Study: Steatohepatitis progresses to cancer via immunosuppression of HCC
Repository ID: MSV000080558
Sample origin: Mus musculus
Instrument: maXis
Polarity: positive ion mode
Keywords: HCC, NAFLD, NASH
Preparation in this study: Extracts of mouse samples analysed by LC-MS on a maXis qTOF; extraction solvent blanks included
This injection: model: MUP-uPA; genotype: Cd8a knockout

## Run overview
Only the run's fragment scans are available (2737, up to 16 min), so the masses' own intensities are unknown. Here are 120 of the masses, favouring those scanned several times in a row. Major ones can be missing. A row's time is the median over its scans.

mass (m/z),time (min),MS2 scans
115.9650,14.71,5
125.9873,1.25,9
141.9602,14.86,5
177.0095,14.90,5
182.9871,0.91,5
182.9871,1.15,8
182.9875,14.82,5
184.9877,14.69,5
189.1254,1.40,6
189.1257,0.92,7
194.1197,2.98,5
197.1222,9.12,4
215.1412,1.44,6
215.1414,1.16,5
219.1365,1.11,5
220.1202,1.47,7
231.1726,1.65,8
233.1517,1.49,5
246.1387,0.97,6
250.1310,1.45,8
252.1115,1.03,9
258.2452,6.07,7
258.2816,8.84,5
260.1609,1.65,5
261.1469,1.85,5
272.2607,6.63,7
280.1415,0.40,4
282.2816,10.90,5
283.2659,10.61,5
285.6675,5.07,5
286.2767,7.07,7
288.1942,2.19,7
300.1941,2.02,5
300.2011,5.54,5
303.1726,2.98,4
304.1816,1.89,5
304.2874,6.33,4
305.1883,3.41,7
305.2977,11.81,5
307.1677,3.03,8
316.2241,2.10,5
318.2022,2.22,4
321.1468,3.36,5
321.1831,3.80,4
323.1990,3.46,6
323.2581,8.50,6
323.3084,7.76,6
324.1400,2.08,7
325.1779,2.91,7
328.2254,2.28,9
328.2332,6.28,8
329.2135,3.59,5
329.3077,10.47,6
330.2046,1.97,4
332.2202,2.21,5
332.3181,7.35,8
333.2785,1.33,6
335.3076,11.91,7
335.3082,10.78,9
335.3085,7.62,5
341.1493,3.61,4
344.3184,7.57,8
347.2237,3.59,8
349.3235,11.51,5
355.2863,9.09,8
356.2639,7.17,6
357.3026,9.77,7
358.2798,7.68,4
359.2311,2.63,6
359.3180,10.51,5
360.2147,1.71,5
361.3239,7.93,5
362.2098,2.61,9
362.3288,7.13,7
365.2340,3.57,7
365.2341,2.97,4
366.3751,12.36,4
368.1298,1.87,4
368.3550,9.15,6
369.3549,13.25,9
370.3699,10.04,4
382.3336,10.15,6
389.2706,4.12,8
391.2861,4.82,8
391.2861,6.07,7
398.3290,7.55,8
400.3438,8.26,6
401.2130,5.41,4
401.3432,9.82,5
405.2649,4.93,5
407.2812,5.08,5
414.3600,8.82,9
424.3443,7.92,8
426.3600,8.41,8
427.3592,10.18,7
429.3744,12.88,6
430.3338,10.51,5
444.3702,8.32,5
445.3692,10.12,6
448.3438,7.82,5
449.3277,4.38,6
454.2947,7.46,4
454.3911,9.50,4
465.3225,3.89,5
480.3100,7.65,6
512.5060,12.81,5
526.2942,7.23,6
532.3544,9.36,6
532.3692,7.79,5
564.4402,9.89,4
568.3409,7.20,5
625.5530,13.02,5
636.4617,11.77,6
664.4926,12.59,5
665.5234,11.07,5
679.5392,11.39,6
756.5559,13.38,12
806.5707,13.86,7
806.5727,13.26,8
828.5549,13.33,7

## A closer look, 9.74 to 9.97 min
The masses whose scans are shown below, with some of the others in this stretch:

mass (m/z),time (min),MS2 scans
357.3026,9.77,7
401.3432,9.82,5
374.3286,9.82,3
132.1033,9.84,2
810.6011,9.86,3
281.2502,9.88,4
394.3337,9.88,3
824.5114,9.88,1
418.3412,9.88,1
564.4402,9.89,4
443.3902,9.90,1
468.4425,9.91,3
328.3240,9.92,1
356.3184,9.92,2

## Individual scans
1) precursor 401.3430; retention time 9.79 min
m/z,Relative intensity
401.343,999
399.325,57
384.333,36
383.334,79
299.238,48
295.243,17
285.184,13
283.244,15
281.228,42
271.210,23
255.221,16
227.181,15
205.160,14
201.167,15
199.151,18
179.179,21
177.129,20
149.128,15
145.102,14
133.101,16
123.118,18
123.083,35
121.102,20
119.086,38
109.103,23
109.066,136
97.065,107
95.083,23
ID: Likely formula C27H44O2 ([M+H]+, ion C27H45O2+).
Annotated peaks: m/z 97.065 C6H9O+; m/z 109.066 C7H9O+; m/z 109.103 C8H13+; m/z 119.086 C9H11+; m/z 121.102 C9H13+; m/z 123.083 C8H11O+; m/z 123.118 C9H15+; m/z 133.101 C10H13+; m/z 145.102 C11H13+; m/z 177.129 C12H17O+; m/z 179.179 C13H23+; m/z 199.151 C15H19+; m/z 201.167 C15H21+; m/z 205.160 C14H21O+ (loss of C13H24O); m/z 227.181 C17H23+ (loss of C10H22O2); m/z 271.210 C19H27O+ (loss of C8H18O); m/z 283.244 C21H31+ (loss of C6H14O2); m/z 299.238 C21H31O+ (loss of C6H14O); m/z 383.334 C27H43O+ (loss of H2O); m/z 401.343 C27H45O2+ precursor
Candidates for C27H44O2 [M+H]+, with the chance of each: CC(C)CC(O)CC(C)C1CCC2C3CCC4=CC(=O)CCC4(C)C3CCC12C, p=28%; 7alpha-Hydroxy-4-cholesten-3-one, CC(C)CCCC(C)C1CCC2C3C(O)C=C4CC(=O)CCC4(C)C3CCC12C, p=7%; other, p=65%

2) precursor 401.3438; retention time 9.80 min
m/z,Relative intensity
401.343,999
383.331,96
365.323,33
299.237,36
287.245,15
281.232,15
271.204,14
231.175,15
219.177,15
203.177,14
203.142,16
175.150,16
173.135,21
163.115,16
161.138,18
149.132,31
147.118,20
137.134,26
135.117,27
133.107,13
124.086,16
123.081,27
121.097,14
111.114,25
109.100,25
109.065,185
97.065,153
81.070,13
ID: Likely formula C27H44O2 ([M+H]+, ion C27H45O2+).
Annotated peaks: m/z 81.070 C6H9+; m/z 97.065 C6H9O+; m/z 109.065 C7H9O+; m/z 109.100 C8H13+; m/z 123.081 C8H11O+; m/z 135.117 C10H15+; m/z 137.134 C10H17+; m/z 147.118 C11H15+; m/z 173.135 C13H17+; m/z 175.150 C13H19+; m/z 219.177 C15H23O+ (loss of C12H22O); m/z 231.175 C16H23O+ (loss of C11H22O); m/z 299.237 C21H31O+ (loss of C6H14O); m/z 365.323 C27H41+ (loss of 2 H2O); m/z 383.331 C27H43O+ (loss of H2O); m/z 401.343 C27H45O2+ precursor
Candidates for C27H44O2 [M+H]+, with the chance of each: CC(C)CC(O)CC(C)C1CCC2C3CCC4=CC(=O)CCC4(C)C3CCC12C, p=33%; 3-oxocholest-4-en-26-ol, CC(CO)CCCC(C)C1CCC2C3CCC4=CC(=O)CCC4(C)C3CCC12C, p=9%; CC(C)CCCC(C)C1(O)CCC2C3CCC4=CC(=O)CCC4(C)C3CCC21C, p=6%; CC(C)C(O)CCC(C)C1CCC2C3CC=C4CC(=O)CCC4(C)C3CCC12C (in silico), p=3%; other, p=49%

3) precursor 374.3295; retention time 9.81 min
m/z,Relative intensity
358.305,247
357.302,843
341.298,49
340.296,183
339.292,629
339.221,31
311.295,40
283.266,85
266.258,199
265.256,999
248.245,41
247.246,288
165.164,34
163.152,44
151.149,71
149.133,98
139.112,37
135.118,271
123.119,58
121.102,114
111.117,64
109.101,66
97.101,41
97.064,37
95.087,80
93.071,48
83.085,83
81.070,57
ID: Lipid MG 18:1 (C21H40O4, [M+NH4]+); chains and positions are not fixed.
Annotated peaks: m/z 81.070 C6H9+; m/z 83.085 C6H11+; m/z 93.071 C7H9+; m/z 95.087 C7H11+; m/z 97.101 C7H13+; m/z 109.101 C8H13+; m/z 111.117 C8H15+; m/z 121.102 C9H13+; m/z 123.119 C9H15+; m/z 135.118 C10H15+; m/z 149.133 C11H17+; m/z 151.149 C11H19+; m/z 247.246 C18H31+; m/z 265.256 C18H33O+; m/z 283.266 C18H35O2+ (loss of C3H9NO2); m/z 311.295 C20H39O2+ (loss of CH5NO2); m/z 339.292 C21H39O3+ (loss of H2O + NH3); m/z 357.302 C21H41O4+ (loss of NH3)

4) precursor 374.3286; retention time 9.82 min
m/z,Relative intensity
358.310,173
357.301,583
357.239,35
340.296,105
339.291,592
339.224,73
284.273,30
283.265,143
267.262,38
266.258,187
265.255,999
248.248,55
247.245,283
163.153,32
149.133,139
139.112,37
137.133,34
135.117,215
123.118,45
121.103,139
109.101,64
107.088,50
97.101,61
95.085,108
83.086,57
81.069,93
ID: Lipid MG 18:1 (C21H40O4, [M+NH4]+); chains and positions are not fixed.
Annotated peaks: m/z 81.069 C6H9+; m/z 83.086 C6H11+; m/z 95.085 C7H11+; m/z 97.101 C7H13+; m/z 107.088 C8H11+; m/z 109.101 C8H13+; m/z 121.103 C9H13+; m/z 123.118 C9H15+; m/z 135.117 C10H15+; m/z 149.133 C11H17+; m/z 247.245 C18H31+; m/z 265.255 C18H33O+; m/z 283.265 C18H35O2+ (loss of C3H9NO2); m/z 339.291 C21H39O3+ (loss of H2O + NH3); m/z 357.301 C21H41O4+ (loss of NH3)

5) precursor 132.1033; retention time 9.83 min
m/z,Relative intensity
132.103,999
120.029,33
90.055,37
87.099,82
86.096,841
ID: Likely formula C6H13NO2 ([M+H]+, ion C6H14NO2+).
Annotated peaks: m/z 86.096 C5H12N+ (loss of CH2O2); m/z 90.055 C3H8NO2+ (loss of C3H6); m/z 132.103 C6H14NO2+ precursor
Candidates for C6H13NO2 [M+H]+, with the chance of each: 2-(propylamino)propanoic acid, CCCNC(C)C(=O)O, p=7%; Leucine, CC(C)CC(N)C(=O)O, p=7%; other, p=86%

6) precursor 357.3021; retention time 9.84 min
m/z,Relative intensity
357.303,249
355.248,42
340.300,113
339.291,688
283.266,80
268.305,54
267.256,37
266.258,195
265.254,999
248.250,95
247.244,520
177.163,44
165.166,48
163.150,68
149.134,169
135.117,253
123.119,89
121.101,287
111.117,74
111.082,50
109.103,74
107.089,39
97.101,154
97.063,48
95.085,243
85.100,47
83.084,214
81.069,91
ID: Comes out with scan 3, and the two masses fit one molecule, C21H40O4, as [M+NH4]+ there and [M+H]+ here. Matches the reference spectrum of MG 18:1: C21H40O4, ion [M+H]+.
Annotated peaks: m/z 81.069 C6H9+; m/z 83.084 C6H11+; m/z 85.100 C6H13+; m/z 95.085 C7H11+; m/z 97.101 C7H13+; m/z 109.103 C8H13+; m/z 111.082 C7H11O+; m/z 111.117 C8H15+; m/z 121.101 C9H13+; m/z 123.119 C9H15+; m/z 135.117 C10H15+; m/z 149.134 C11H17+; m/z 163.150 C12H19+; m/z 165.166 C12H21+ (loss of C9H20O4); m/z 177.163 C13H21+; m/z 247.244 C18H31+; m/z 265.254 C18H33O+ (loss of C3H8O3); m/z 283.266 C18H35O2+ (loss of C3H6O2); m/z 339.291 C21H39O3+ (loss of H2O)

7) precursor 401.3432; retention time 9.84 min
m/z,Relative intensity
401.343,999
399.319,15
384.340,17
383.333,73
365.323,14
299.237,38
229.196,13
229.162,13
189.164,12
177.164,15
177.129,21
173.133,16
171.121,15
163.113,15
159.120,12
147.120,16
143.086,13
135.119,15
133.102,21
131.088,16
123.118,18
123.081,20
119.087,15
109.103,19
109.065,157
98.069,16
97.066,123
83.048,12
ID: Composition C27H45O2+; not identified further.
Annotated peaks: m/z 97.066 C6H9O+; m/z 109.065 C7H9O+; m/z 109.103 C8H13+; m/z 119.087 C9H11+; m/z 123.081 C8H11O+; m/z 123.118 C9H15+; m/z 131.088 C10H11+; m/z 133.102 C10H13+; m/z 135.119 C10H15+; m/z 143.086 C11H11+; m/z 163.113 C11H15O+; m/z 173.133 C13H17+; m/z 177.129 C12H17O+; m/z 177.164 C13H21+; m/z 189.164 C14H21+; m/z 229.162 C16H21O+ (loss of C11H24O); m/z 229.196 C17H25+ (loss of C10H20O2); m/z 299.237 C21H31O+ (loss of C6H14O); m/z 365.323 C27H41+ (loss of 2 H2O); m/z 383.333 C27H43O+ (loss of H2O); m/z 401.343 C27H45O2+ precursor

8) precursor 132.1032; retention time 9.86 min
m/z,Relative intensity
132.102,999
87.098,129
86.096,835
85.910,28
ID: Likely formula C6H13NO2 ([M+H]+, ion C6H14NO2+).
Annotated peaks: m/z 86.096 C5H12N+ (loss of CH2O2); m/z 132.102 C6H14NO2+ precursor

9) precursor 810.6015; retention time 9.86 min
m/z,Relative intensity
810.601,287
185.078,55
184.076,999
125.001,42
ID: Lipid: PC 38:4 (C46H84NO8P, [M+H]+). Only the total of carbons and double bonds is known.
Annotated peaks: m/z 125.001 C2H6O4P+; m/z 810.601 C46H85NO8P+ precursor

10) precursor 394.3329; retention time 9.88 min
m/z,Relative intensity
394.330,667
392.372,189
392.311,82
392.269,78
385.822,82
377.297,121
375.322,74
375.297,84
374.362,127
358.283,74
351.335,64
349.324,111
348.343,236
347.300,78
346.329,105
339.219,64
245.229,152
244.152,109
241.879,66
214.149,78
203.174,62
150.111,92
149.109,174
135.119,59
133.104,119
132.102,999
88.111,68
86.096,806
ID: Likely formula C24H43NO3 ([M+H]+, ion C24H44NO3+).
Annotated peaks: m/z 86.096 C5H12N+; m/z 88.111 C5H14N+; m/z 132.102 C6H14NO2+; m/z 135.119 C10H15+; m/z 245.229 C18H29+ (loss of C6H15NO3); m/z 347.300 C23H39O2+ (loss of CH5NO); m/z 394.330 C24H44NO3+ precursor

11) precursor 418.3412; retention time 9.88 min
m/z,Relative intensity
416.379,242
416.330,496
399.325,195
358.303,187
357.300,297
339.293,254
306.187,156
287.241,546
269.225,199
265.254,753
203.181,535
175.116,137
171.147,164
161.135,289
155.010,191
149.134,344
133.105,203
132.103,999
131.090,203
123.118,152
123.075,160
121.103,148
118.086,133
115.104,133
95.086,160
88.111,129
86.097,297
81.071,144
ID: Small ions: 123.118 C9H15+, 121.103 C9H13+, 118.086 C5H12NO2+, 88.111 C5H14N+, 86.097 C5H12N+.

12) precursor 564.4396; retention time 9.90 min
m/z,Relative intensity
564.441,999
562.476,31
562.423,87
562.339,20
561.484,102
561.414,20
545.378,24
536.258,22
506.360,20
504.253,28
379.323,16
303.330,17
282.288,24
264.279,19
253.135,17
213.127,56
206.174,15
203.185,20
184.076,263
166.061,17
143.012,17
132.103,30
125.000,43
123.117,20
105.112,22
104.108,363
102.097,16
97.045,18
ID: Likely the lipid LPC O-22:1 (C30H62NO6P, [M+H]+).
Annotated peaks: m/z 104.108 C5H14NO+; m/z 123.117 C9H15+; m/z 125.000 C2H6O4P+; m/z 132.103 C6H14NO2+; m/z 506.360 C26H53NO6P+ (loss of C4H10); m/z 564.441 C30H63NO6P+ precursor

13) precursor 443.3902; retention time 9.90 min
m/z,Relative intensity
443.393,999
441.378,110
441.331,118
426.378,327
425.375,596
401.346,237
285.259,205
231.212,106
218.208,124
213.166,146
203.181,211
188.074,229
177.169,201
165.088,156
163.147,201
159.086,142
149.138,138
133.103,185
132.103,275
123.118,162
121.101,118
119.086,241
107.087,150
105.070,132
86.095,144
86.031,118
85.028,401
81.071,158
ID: Neutral losses: C3H6 to 401.346. Small ions: 123.118 C9H15+, 107.087 C8H11+, 81.071 C6H9+.

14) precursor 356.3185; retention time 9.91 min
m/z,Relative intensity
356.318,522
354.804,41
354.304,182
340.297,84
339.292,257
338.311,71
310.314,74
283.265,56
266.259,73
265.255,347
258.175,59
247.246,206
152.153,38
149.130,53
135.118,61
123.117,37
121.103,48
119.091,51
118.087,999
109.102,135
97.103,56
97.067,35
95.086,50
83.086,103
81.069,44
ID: Composition C21H42NO3+; not identified further.
Annotated peaks: m/z 81.069 C6H9+; m/z 83.086 C6H11+; m/z 95.086 C7H11+; m/z 97.103 C7H13+; m/z 109.102 C8H13+; m/z 118.087 C5H12NO2+; m/z 121.103 C9H13+; m/z 135.118 C10H15+; m/z 247.246 C18H31+; m/z 265.255 C18H33O+ (loss of C3H9NO2); m/z 283.265 C18H35O2+ (loss of C3H7NO); m/z 310.314 C20H40NO+ (loss of CH2O2); m/z 338.311 C21H40NO2+ (loss of H2O); m/z 339.292 C21H39O3+ (loss of NH3); m/z 356.318 C21H42NO3+ precursor

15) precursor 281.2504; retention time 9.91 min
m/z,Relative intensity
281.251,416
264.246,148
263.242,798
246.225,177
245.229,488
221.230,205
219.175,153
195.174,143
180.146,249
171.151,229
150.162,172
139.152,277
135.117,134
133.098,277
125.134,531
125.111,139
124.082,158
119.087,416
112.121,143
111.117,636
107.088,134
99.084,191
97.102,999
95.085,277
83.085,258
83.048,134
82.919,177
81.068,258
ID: Composition C18H33O2+; not identified further.
Annotated peaks: m/z 83.048 C5H7O+ (loss of C13H26O); m/z 83.085 C6H11+ (loss of C12H22O2); m/z 95.085 C7H11+ (loss of C11H22O2); m/z 97.102 C7H13+ (loss of C11H20O2); m/z 107.088 C8H11+ (loss of C10H22O2); m/z 111.117 C8H15+ (loss of C10H18O2); m/z 119.087 C9H11+; m/z 125.134 C9H17+ (loss of C9H16O2); m/z 135.117 C10H15+ (loss of C8H18O2); m/z 195.174 C13H23O+ (loss of C5H10O); m/z 219.175 C15H23O+; m/z 221.230 C16H29+ (loss of C2H4O2); m/z 245.229 C18H29+ (loss of 2 H2O); m/z 263.242 C18H31O+ (loss of H2O); m/z 281.251 C18H33O2+ precursor

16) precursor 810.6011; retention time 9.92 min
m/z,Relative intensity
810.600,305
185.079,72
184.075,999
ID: phosphatidylcholine; PC 38:4; C46H84NO8P; [M+H]+.

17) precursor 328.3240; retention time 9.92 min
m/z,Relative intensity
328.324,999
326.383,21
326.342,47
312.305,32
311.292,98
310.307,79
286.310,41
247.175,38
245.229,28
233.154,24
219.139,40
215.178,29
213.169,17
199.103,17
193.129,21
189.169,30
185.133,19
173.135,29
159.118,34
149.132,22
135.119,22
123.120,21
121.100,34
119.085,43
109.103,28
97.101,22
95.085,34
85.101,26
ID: Composition C20H42NO2+; not identified further. This scan alone may not settle the call.

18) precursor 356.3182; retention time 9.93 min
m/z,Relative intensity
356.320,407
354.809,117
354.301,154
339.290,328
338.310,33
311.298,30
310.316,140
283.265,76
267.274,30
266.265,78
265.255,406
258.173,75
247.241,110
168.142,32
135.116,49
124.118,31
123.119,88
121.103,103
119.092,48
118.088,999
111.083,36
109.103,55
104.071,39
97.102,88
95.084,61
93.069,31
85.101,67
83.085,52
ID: Composition C21H42NO3+; not identified further.
Annotated peaks: m/z 83.085 C6H11+; m/z 85.101 C6H13+; m/z 97.102 C7H13+; m/z 109.103 C8H13+; m/z 118.088 C5H12NO2+; m/z 121.103 C9H13+; m/z 123.119 C9H15+; m/z 265.255 C18H33O+ (loss of C3H9NO2); m/z 283.265 C18H35O2+ (loss of C3H7NO); m/z 310.316 C20H40NO+ (loss of CH2O2); m/z 339.290 C21H39O3+ (loss of NH3); m/z 356.320 C21H42NO3+ precursor

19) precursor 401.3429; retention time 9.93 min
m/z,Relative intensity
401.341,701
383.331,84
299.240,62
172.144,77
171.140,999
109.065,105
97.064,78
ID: Composition C27H45O2+; not identified further. This scan alone may not settle the call.
Annotated peaks: m/z 97.064 C6H9O+; m/z 109.065 C7H9O+; m/z 171.140 C10H19O2+; m/z 299.240 C21H31O+ (loss of C6H14O); m/z 383.331 C27H43O+ (loss of H2O); m/z 401.341 C27H45O2+ precursor
Candidates for C27H44O2 [M+H]+, with the chance of each: alfacalcidol, C=C1C(=CC=C2CCCC3(C)C2CCC3C(C)CCCC(C)C)CC(O)CC1O, p=29%; 25-epoxycholesterol, CC(CCC1OC1(C)C)C1CCC2C3CC=C4CC(O)CCC4(C)C3CCC12C, p=5%; 3-oxocholest-4-en-26-ol, CC(CO)CCCC(C)C1CCC2C3CCC4=CC(=O)CCC4(C)C3CCC12C, p=4%; other, p=62%

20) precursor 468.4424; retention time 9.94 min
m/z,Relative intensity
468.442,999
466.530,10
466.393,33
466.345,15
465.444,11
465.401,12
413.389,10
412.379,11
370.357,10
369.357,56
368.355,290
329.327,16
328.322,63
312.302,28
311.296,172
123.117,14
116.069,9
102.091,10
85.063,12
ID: [M+H]+ of C29H57NO3; a weak lead is CCCCCCCCCCCCCCCCCC(=O)OCCN1C(C)(C)CC(O)CC1(C)C or something close to it. Class: Fatty Acyls.
Annotated peaks: m/z 123.117 C9H15+; m/z 311.296 C20H39O2+ (loss of C9H19NO); m/z 328.322 C20H42NO2+ (loss of C9H16O); m/z 368.355 C23H46NO2+ (loss of C6H12O); m/z 468.442 C29H58NO3+ precursor
Candidates for C29H57NO3 [M+H]+, with the chance of each: CCCCCCCCCCCCCCCCCC(=O)OCCN1C(C)(C)CC(O)CC1(C)C, p=36%; other, p=64%

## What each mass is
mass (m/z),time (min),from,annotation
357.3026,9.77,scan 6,"putatively MG 18:1, C21H40O4 [M+H]+"
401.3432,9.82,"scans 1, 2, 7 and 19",probably C27H44O2 [M+H]+
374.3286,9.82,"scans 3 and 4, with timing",probably [M+NH4]+ of the molecule that gives 357.3026 (putatively MG 18:1)
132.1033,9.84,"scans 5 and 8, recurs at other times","probably C6H13NO2 [M+H]+ (perhaps background, or a peak's tail)"
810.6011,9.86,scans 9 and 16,"PC 38:4, C46H84NO8P [M+H]+"
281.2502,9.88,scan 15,C18H33O2+
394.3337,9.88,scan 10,probably C24H43NO3 [M+H]+
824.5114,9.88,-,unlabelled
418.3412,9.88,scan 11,unlabelled
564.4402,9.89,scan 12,"likely LPC O-22:1, C30H62NO6P [M+H]+"
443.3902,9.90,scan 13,unlabelled
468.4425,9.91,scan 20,"tentatively CCCCCCCCCCCCCCCCCC(=O)OCCN1C(C)(C)CC(O)CC1(C)C or an isomer, C29H57NO3 [M+H]+, usually a lab contaminant"
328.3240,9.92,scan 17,probably C20H42NO2+
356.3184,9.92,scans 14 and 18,C21H42NO3+

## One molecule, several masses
- At 9.77 min, 2 masses probably come from one molecule, putatively MG 18:1 (C21H40O4): 357.3026 [M+H]+ and 374.3286 [M+NH4]+.